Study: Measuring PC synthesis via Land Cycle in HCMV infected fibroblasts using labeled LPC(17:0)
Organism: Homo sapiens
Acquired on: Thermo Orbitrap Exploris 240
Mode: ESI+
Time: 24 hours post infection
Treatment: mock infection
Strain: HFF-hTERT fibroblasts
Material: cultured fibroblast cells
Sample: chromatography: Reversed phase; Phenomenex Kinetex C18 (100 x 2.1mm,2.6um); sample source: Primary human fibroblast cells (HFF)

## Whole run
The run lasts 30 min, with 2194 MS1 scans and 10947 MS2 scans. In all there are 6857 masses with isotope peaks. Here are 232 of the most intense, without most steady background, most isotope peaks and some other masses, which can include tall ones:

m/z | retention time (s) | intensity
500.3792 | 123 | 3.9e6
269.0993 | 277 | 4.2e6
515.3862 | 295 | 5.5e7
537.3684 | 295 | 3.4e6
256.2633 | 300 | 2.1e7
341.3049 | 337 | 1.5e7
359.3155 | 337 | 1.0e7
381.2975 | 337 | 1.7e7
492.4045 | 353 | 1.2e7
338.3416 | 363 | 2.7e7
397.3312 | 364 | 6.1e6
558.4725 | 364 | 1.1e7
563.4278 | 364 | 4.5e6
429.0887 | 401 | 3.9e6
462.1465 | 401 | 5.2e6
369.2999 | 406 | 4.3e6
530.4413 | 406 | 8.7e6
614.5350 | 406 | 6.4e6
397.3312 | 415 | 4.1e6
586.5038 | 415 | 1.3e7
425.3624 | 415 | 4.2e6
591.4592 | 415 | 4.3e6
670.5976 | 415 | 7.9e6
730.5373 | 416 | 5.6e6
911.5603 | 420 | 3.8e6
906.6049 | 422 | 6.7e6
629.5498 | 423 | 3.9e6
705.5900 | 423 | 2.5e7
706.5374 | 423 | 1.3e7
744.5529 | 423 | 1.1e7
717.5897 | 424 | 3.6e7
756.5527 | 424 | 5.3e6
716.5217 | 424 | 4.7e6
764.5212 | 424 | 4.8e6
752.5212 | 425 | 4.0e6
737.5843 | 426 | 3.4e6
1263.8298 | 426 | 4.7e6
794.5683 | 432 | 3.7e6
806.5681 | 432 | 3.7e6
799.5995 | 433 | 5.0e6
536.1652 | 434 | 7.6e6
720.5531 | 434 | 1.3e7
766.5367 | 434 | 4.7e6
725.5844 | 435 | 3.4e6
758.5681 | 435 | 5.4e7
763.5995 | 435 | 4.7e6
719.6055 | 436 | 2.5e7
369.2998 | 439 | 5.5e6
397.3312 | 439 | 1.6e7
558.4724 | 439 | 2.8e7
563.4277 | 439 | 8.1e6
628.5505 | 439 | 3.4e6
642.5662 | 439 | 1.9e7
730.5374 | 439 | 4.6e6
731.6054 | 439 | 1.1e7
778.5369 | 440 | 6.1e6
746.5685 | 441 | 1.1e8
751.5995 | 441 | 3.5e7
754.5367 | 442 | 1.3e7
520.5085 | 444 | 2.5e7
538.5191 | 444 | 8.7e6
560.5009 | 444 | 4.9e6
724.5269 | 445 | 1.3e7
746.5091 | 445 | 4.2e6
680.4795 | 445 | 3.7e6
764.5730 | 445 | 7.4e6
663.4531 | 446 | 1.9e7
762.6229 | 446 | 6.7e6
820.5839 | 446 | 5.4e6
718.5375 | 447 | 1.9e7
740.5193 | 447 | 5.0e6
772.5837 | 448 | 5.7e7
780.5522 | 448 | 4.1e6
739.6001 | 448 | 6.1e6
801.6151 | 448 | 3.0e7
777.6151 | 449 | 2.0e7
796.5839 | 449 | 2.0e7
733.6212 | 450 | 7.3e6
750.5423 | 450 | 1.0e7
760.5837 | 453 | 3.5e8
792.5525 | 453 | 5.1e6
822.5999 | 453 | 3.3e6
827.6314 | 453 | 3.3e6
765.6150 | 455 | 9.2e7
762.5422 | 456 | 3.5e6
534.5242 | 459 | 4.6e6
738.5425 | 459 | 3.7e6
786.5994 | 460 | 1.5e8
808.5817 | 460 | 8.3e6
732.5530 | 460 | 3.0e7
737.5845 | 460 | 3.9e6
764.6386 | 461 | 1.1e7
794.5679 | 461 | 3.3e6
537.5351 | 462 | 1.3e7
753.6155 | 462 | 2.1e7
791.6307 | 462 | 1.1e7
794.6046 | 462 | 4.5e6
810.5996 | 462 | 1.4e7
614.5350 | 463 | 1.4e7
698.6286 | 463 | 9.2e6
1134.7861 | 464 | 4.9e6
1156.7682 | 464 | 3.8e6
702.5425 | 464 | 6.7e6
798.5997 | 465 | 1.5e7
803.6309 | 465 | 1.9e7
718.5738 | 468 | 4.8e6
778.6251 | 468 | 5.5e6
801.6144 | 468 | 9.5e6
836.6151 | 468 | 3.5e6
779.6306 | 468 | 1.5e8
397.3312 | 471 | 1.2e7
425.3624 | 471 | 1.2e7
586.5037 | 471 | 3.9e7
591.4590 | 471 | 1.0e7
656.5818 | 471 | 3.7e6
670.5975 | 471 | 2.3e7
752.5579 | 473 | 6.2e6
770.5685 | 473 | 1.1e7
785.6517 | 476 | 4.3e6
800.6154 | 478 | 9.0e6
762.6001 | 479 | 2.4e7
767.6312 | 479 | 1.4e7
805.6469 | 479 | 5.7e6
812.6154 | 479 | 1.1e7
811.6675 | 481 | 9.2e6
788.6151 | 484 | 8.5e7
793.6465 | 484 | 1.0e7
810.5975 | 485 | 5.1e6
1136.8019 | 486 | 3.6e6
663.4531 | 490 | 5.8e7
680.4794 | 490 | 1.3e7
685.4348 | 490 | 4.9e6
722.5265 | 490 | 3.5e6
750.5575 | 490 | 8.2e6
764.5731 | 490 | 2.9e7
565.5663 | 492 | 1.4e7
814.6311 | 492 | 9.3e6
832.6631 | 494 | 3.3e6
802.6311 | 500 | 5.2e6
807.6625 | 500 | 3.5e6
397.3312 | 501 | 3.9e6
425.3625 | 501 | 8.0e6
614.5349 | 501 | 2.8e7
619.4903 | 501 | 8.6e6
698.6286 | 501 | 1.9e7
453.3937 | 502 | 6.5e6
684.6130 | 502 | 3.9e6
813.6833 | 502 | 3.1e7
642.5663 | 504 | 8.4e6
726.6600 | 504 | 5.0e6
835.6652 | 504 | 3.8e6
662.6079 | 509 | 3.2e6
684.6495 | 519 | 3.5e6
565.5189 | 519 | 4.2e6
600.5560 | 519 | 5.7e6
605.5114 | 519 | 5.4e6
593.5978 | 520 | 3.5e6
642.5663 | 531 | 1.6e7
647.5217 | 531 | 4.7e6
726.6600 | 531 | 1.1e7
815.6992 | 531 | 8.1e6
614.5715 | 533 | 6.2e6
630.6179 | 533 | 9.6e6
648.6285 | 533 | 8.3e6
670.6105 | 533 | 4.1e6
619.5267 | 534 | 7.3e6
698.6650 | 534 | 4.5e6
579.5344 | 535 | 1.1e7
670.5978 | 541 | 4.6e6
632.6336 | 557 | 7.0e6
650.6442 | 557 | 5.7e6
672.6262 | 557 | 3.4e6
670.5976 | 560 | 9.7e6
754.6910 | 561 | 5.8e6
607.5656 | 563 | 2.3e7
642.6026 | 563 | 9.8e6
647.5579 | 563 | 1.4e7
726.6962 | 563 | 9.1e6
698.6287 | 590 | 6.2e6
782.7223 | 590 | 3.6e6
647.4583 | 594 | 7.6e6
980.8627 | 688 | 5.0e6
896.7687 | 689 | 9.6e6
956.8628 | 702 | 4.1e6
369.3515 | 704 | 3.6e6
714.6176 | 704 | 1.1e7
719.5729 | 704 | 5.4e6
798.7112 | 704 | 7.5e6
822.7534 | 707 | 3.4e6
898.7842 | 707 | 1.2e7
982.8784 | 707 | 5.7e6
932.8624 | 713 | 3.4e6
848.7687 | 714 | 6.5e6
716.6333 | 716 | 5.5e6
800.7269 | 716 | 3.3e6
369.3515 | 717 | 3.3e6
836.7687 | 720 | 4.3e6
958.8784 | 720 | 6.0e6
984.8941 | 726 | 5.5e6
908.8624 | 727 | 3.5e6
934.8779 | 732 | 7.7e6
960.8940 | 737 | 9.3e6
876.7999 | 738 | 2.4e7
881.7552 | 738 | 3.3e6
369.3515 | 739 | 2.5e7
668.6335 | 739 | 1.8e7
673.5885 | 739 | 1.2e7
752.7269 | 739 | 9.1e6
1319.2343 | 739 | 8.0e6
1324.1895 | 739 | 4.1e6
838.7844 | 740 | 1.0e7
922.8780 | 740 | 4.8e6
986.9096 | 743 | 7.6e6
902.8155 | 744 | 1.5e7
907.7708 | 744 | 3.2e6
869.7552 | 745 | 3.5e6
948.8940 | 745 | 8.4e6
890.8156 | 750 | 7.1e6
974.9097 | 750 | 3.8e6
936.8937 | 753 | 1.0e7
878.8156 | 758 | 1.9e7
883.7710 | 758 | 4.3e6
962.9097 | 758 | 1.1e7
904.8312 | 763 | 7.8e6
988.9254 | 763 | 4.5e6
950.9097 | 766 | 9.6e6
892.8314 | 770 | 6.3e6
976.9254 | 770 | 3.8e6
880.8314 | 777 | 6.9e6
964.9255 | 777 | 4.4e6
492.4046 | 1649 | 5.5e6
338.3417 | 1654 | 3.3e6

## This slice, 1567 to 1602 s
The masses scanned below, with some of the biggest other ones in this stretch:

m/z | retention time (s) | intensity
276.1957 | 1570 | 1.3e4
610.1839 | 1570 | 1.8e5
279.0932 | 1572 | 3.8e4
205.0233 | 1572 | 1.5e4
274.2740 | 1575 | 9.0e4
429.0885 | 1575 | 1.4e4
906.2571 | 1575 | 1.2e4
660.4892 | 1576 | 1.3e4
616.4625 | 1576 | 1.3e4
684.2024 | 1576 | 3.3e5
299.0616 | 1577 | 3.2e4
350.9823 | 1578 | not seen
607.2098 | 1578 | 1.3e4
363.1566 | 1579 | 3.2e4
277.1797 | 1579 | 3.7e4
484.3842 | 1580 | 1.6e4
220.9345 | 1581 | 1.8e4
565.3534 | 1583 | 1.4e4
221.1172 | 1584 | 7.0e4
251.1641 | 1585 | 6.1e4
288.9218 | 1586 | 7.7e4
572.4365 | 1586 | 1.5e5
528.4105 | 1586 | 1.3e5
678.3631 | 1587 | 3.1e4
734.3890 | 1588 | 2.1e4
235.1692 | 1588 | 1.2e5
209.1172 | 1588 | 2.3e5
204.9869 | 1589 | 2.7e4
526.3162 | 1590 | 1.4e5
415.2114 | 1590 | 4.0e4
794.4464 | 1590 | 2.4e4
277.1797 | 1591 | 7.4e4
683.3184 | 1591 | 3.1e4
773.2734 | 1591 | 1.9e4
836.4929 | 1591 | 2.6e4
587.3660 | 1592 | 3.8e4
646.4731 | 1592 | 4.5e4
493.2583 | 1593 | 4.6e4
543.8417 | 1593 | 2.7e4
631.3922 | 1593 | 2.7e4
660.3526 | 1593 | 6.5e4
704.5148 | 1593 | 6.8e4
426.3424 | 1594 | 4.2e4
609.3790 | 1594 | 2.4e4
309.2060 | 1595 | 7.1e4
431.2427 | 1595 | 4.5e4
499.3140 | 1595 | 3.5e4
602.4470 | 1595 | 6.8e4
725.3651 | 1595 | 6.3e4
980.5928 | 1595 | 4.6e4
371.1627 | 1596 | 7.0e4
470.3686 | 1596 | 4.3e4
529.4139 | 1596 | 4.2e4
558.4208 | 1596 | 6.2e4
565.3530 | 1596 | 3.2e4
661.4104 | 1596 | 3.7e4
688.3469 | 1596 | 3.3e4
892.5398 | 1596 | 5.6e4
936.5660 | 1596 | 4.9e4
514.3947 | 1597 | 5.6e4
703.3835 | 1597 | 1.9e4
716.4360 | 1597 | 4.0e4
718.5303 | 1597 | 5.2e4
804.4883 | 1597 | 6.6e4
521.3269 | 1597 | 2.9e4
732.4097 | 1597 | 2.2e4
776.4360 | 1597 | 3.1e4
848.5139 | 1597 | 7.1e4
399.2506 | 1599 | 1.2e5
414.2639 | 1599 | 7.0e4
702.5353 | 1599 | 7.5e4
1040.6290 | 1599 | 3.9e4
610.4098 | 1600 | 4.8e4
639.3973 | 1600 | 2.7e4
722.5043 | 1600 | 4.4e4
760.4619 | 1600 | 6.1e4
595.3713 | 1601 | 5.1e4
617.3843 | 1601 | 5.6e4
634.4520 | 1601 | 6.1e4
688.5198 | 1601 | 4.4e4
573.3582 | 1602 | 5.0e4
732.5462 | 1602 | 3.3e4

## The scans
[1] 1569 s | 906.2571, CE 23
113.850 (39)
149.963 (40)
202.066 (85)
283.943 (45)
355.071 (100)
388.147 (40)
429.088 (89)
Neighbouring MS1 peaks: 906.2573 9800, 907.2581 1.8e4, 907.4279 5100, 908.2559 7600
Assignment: Reads as siloxane background ion. This scan alone may not settle the call.

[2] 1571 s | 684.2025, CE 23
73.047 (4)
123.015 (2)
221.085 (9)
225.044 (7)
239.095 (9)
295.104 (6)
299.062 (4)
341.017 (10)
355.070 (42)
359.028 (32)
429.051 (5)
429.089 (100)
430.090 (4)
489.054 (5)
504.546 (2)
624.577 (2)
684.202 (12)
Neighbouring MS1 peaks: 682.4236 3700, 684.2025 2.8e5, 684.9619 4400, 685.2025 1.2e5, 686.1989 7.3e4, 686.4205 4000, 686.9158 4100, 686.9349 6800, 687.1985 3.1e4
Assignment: Reads as siloxane background ion.

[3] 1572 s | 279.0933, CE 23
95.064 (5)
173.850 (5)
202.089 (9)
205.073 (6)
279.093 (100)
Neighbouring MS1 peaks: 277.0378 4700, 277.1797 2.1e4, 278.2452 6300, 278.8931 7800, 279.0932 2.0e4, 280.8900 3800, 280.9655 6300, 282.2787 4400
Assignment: Tentative composition C18H16OP+. This scan alone may not settle the call.

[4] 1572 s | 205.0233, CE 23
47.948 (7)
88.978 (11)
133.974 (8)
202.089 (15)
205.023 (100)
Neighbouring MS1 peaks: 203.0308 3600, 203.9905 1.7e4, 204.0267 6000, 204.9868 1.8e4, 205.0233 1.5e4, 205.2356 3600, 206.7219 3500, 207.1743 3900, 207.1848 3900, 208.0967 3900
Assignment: Reads as inorganic or metal-containing ion. The spectrum may be mixed.

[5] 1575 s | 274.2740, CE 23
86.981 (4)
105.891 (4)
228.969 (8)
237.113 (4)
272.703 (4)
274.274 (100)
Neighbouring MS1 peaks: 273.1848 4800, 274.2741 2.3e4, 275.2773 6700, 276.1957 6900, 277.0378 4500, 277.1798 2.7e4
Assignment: Tentative composition C16H36NO2+.

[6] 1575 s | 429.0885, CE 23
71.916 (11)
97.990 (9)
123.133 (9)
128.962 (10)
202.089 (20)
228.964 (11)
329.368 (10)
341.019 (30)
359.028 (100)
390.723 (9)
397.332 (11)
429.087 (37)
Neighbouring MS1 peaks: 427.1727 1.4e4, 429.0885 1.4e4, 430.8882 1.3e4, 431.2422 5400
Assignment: Reads as siloxane background ion. This scan alone may not settle the call.

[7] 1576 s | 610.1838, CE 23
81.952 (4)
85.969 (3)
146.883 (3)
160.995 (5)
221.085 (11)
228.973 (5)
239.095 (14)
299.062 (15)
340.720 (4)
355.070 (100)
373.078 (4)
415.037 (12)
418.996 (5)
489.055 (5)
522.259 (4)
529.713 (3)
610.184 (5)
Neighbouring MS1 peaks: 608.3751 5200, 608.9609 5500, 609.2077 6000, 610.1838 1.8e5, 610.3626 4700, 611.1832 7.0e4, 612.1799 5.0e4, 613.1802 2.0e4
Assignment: Reads as siloxane background ion.

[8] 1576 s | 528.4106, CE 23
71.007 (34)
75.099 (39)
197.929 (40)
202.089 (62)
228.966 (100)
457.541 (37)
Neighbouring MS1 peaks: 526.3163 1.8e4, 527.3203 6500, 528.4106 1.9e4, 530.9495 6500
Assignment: Tentative composition C26H58NO9+. This scan alone may not settle the call. Some main peaks are unassigned, so the spectrum may be mixed.

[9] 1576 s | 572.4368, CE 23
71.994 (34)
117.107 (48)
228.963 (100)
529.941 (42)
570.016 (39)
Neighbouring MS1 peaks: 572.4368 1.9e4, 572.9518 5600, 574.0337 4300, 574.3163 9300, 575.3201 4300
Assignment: Tentative composition C28H62NO10+. This scan alone may not settle the call. Some main peaks are unassigned, so the spectrum may be mixed.

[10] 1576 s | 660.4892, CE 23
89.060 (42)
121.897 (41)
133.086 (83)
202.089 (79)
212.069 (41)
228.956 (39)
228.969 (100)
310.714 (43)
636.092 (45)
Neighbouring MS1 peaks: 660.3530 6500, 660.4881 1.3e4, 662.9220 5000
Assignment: Tentative composition C32H70NO12+. This scan alone may not settle the call.

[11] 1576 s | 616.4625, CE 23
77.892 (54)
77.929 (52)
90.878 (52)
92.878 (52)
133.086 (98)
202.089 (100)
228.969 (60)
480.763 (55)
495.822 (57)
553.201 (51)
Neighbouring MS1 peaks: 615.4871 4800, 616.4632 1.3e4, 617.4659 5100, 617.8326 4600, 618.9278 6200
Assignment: Tentative composition C30H66NO11+. This scan alone may not settle the call. Some main peaks are unassigned, so the spectrum may be mixed.

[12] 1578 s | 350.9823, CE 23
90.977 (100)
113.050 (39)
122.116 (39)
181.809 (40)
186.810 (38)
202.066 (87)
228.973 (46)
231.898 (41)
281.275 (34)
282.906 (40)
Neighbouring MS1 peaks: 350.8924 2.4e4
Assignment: Reads as inorganic or metal-containing ion.

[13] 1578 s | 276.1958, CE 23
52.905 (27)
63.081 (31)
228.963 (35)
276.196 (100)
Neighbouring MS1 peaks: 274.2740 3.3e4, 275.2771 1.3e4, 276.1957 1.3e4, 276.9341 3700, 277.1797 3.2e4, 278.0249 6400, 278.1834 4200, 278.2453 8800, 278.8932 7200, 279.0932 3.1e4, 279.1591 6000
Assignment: Tentative composition C17H26NO2+.

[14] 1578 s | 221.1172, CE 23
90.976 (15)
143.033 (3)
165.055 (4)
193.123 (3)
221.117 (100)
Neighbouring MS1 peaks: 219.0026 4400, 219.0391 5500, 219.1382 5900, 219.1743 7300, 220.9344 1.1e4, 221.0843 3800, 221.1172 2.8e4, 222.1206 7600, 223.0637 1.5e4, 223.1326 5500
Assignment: Composition C13H17O3+; not identified further. This scan alone may not settle the call.

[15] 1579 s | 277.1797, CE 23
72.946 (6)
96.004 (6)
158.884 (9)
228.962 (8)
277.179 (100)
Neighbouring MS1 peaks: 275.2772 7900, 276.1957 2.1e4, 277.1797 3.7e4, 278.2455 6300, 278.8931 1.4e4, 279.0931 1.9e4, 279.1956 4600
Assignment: Tentative composition C17H25O3+. This scan alone may not settle the call.

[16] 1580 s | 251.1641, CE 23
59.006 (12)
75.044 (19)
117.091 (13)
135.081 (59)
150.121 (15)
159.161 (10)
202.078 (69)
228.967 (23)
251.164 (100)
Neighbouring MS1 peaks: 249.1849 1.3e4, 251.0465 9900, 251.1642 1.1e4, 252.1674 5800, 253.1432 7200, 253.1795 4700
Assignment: Unassigned.

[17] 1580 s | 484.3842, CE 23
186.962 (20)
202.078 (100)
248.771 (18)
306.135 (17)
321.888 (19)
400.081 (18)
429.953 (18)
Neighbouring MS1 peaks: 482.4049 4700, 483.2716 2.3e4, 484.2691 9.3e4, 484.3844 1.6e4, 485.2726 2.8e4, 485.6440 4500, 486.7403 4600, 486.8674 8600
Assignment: Tentative composition C24H54NO8+. This scan alone may not settle the call. The spectrum may be mixed.

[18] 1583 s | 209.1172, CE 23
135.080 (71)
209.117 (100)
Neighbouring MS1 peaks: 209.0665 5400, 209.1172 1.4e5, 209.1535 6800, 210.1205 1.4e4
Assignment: Composition C12H17O3+; not identified further.
Fragment ions:
- 135.080 C9H11O+ (C3H6O2 lost)
- 209.117 precursor

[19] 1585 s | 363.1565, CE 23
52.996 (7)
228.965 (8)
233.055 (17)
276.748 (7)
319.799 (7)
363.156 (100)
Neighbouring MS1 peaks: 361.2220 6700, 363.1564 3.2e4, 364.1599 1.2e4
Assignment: Tentative composition C21H24NaO4+. This ion alone may not settle the call.

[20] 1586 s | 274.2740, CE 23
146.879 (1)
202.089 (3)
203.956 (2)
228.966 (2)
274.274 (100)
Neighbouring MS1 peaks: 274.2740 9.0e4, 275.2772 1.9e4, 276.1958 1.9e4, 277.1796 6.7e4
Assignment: Tentative composition C16H36NO2+.

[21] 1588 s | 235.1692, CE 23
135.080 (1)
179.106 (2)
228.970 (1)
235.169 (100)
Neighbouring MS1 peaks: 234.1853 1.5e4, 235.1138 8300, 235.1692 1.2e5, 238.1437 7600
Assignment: Composition C15H23O2+; not identified further.
Fragment ions:
- 135.080 C9H11O+
- 179.106 C11H15O2+ (C4H8 lost)
- 235.169 precursor

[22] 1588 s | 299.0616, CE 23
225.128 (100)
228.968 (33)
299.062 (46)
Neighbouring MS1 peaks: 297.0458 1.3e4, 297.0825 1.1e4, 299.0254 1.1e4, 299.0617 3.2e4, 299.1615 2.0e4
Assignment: Tentative composition C20H12OP+. May be an in-source fragment.

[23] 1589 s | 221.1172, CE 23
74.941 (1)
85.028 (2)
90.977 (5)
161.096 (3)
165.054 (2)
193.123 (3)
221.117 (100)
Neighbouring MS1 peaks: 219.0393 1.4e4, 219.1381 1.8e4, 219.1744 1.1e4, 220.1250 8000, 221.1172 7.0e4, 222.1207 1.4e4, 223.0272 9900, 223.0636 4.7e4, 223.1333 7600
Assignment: Composition C13H17O3+; not identified further. This scan alone may not settle the call.
Fragment ions:
- 85.028 C4H5O2+
- 161.096 C11H13O+ (C2H4O2 lost)
- 165.054 C9H9O3+ (C4H8 lost)
- 193.123 C12H17O2+ (CO lost)
- 221.117 precursor

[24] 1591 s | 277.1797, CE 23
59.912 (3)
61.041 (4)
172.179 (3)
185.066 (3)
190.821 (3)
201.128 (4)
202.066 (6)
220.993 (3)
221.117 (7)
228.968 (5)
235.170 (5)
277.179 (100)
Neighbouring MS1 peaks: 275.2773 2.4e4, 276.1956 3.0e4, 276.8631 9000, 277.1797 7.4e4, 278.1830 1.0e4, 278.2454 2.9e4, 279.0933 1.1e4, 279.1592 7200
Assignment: Tentative composition C17H25O3+.

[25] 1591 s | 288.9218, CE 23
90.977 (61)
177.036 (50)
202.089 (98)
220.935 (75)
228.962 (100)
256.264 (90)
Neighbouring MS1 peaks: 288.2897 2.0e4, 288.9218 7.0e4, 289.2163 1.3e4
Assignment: Reads as inorganic or metal-containing ion. This scan alone may not settle the call.

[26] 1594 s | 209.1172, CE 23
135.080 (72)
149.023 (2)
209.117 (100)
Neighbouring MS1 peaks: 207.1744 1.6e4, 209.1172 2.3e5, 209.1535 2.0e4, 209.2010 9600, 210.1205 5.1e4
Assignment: Likely formula C12H16O3 ([M+H]+, ion C12H17O3+).
Fragment ions:
- 135.080 C9H11O+ (C3H6O2 lost)
- 209.117 precursor

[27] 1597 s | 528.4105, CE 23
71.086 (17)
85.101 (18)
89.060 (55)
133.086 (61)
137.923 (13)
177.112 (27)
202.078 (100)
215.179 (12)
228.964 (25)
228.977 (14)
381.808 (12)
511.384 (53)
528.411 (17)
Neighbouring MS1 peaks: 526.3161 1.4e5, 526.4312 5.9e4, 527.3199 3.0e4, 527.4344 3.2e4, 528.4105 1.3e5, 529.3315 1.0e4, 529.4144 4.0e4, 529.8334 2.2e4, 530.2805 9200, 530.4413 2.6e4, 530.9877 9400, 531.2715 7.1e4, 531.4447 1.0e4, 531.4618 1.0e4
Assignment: Likely formula C26H54O9 ([M+NH4]+, ion C26H58NO9+). Likely class: Organooxygen compounds.
Fragment ions:
- 71.086 C5H11+
- 85.101 C6H13+
- 89.060 C4H9O2+
- 133.086 C6H13O3+
- 177.112 C8H17O4+
- 215.179 C16H23+
- 511.384 C26H55O9+ (NH3 lost)
- 528.411 precursor
Candidates for C26H54O9 [M+NH4]+, with the chance of each:
- CCCCCCCCCCOCCOCCOCCOCCOCCOCCOCCOCCO: 0.49
- CC(C)CCCCCCCOCCOCCOCCOCCOCCOCCOCCOCCO: 0.04
- something else: 0.47

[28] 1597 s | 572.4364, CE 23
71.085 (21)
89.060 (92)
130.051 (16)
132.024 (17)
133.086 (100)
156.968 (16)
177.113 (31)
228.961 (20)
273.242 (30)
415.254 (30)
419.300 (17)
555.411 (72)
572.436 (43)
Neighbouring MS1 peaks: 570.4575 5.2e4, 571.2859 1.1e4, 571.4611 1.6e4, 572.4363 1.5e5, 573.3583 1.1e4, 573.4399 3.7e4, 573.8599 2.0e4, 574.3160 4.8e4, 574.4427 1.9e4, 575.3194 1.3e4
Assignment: Tentatively CCCCCCCCCCOCCOCCOCCOCCOCCOCCOCCOCCOCCO or a related isomer (C28H58O10, [M+NH4]+). Likely class: Organooxygen compounds.
Fragment ions:
- 71.085 C5H11+
- 89.060 C4H9O2+
- 133.086 C6H13O3+
- 177.113 C8H17O4+
- 273.242 C16H33O3+
- 415.254 C18H39O10+
- 555.411 C28H59O10+ (NH3 lost)
- 572.436 precursor

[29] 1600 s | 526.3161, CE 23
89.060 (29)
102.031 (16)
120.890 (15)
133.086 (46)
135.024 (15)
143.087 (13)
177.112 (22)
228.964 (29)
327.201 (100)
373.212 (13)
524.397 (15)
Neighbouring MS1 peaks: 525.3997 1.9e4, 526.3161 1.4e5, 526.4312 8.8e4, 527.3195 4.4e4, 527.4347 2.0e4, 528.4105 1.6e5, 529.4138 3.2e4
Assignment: No annotation.

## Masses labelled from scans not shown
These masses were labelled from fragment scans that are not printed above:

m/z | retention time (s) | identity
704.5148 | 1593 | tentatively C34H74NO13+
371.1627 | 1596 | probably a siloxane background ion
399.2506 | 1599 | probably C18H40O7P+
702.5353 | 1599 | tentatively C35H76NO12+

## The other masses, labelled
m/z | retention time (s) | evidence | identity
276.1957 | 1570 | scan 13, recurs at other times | tentatively C17H26NO2+ (perhaps background, or a peak's tail)
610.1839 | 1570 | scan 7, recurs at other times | probably a siloxane background ion (perhaps background, or a peak's tail)
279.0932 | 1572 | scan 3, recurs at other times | tentatively C18H16OP+ (perhaps background, or a peak's tail)
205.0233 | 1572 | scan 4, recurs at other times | probably an inorganic or metal-containing ion (perhaps background, or a peak's tail)
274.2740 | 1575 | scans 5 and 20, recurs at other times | tentatively C16H36NO2+ (perhaps background, or a peak's tail)
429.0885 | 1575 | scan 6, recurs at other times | probably a siloxane background ion (perhaps background, or a peak's tail)
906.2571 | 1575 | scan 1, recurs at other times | probably a siloxane background ion (perhaps background, or a peak's tail)
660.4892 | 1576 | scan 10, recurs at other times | tentatively C32H70NO12+ (perhaps background, or a peak's tail)
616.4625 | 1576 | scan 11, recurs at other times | tentatively C30H66NO11+ (the spectrum may be mixed) (perhaps background, or a peak's tail)
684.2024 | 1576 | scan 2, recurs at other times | probably a siloxane background ion (perhaps background, or a peak's tail)
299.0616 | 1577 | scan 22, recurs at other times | tentatively C20H12OP+ (perhaps background, or a peak's tail)
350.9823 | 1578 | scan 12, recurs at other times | probably an inorganic or metal-containing ion (not in the survey scan, so doubtful) (perhaps background, or a peak's tail)
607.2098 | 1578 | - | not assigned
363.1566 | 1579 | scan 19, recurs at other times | tentatively C21H24NaO4+ (perhaps background, or a peak's tail)
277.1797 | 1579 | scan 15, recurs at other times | tentatively C17H25O3+ (perhaps background, or a peak's tail)
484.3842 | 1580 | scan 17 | tentatively C24H54NO8+ (the spectrum may be mixed)
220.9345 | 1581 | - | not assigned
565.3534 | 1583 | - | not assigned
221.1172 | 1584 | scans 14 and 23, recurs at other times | probably C13H17O3+ (perhaps background, or a peak's tail)
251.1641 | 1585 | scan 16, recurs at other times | not assigned (perhaps background, or a peak's tail)
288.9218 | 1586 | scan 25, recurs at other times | probably an inorganic or metal-containing ion (perhaps background, or a peak's tail)
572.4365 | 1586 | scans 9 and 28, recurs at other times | tentatively CCCCCCCCCCOCCOCCOCCOCCOCCOCCOCCOCCOCCO or an isomer, C28H58O10 [M+NH4]+, usually a lab contaminant (perhaps background, or a peak's tail)
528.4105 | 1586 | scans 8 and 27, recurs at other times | probably C26H54O9 [M+NH4]+ (perhaps background, or a peak's tail)
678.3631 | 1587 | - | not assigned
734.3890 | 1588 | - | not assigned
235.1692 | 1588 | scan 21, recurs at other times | C15H23O2+ (perhaps background, or a peak's tail)
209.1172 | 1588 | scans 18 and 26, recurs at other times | probably C12H16O3 [M+H]+ (perhaps background, or a peak's tail)
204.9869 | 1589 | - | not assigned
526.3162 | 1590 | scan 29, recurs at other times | not assigned (perhaps background, or a peak's tail)
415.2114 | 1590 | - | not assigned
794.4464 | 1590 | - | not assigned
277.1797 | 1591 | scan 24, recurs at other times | tentatively C17H25O3+ (perhaps background, or a peak's tail)
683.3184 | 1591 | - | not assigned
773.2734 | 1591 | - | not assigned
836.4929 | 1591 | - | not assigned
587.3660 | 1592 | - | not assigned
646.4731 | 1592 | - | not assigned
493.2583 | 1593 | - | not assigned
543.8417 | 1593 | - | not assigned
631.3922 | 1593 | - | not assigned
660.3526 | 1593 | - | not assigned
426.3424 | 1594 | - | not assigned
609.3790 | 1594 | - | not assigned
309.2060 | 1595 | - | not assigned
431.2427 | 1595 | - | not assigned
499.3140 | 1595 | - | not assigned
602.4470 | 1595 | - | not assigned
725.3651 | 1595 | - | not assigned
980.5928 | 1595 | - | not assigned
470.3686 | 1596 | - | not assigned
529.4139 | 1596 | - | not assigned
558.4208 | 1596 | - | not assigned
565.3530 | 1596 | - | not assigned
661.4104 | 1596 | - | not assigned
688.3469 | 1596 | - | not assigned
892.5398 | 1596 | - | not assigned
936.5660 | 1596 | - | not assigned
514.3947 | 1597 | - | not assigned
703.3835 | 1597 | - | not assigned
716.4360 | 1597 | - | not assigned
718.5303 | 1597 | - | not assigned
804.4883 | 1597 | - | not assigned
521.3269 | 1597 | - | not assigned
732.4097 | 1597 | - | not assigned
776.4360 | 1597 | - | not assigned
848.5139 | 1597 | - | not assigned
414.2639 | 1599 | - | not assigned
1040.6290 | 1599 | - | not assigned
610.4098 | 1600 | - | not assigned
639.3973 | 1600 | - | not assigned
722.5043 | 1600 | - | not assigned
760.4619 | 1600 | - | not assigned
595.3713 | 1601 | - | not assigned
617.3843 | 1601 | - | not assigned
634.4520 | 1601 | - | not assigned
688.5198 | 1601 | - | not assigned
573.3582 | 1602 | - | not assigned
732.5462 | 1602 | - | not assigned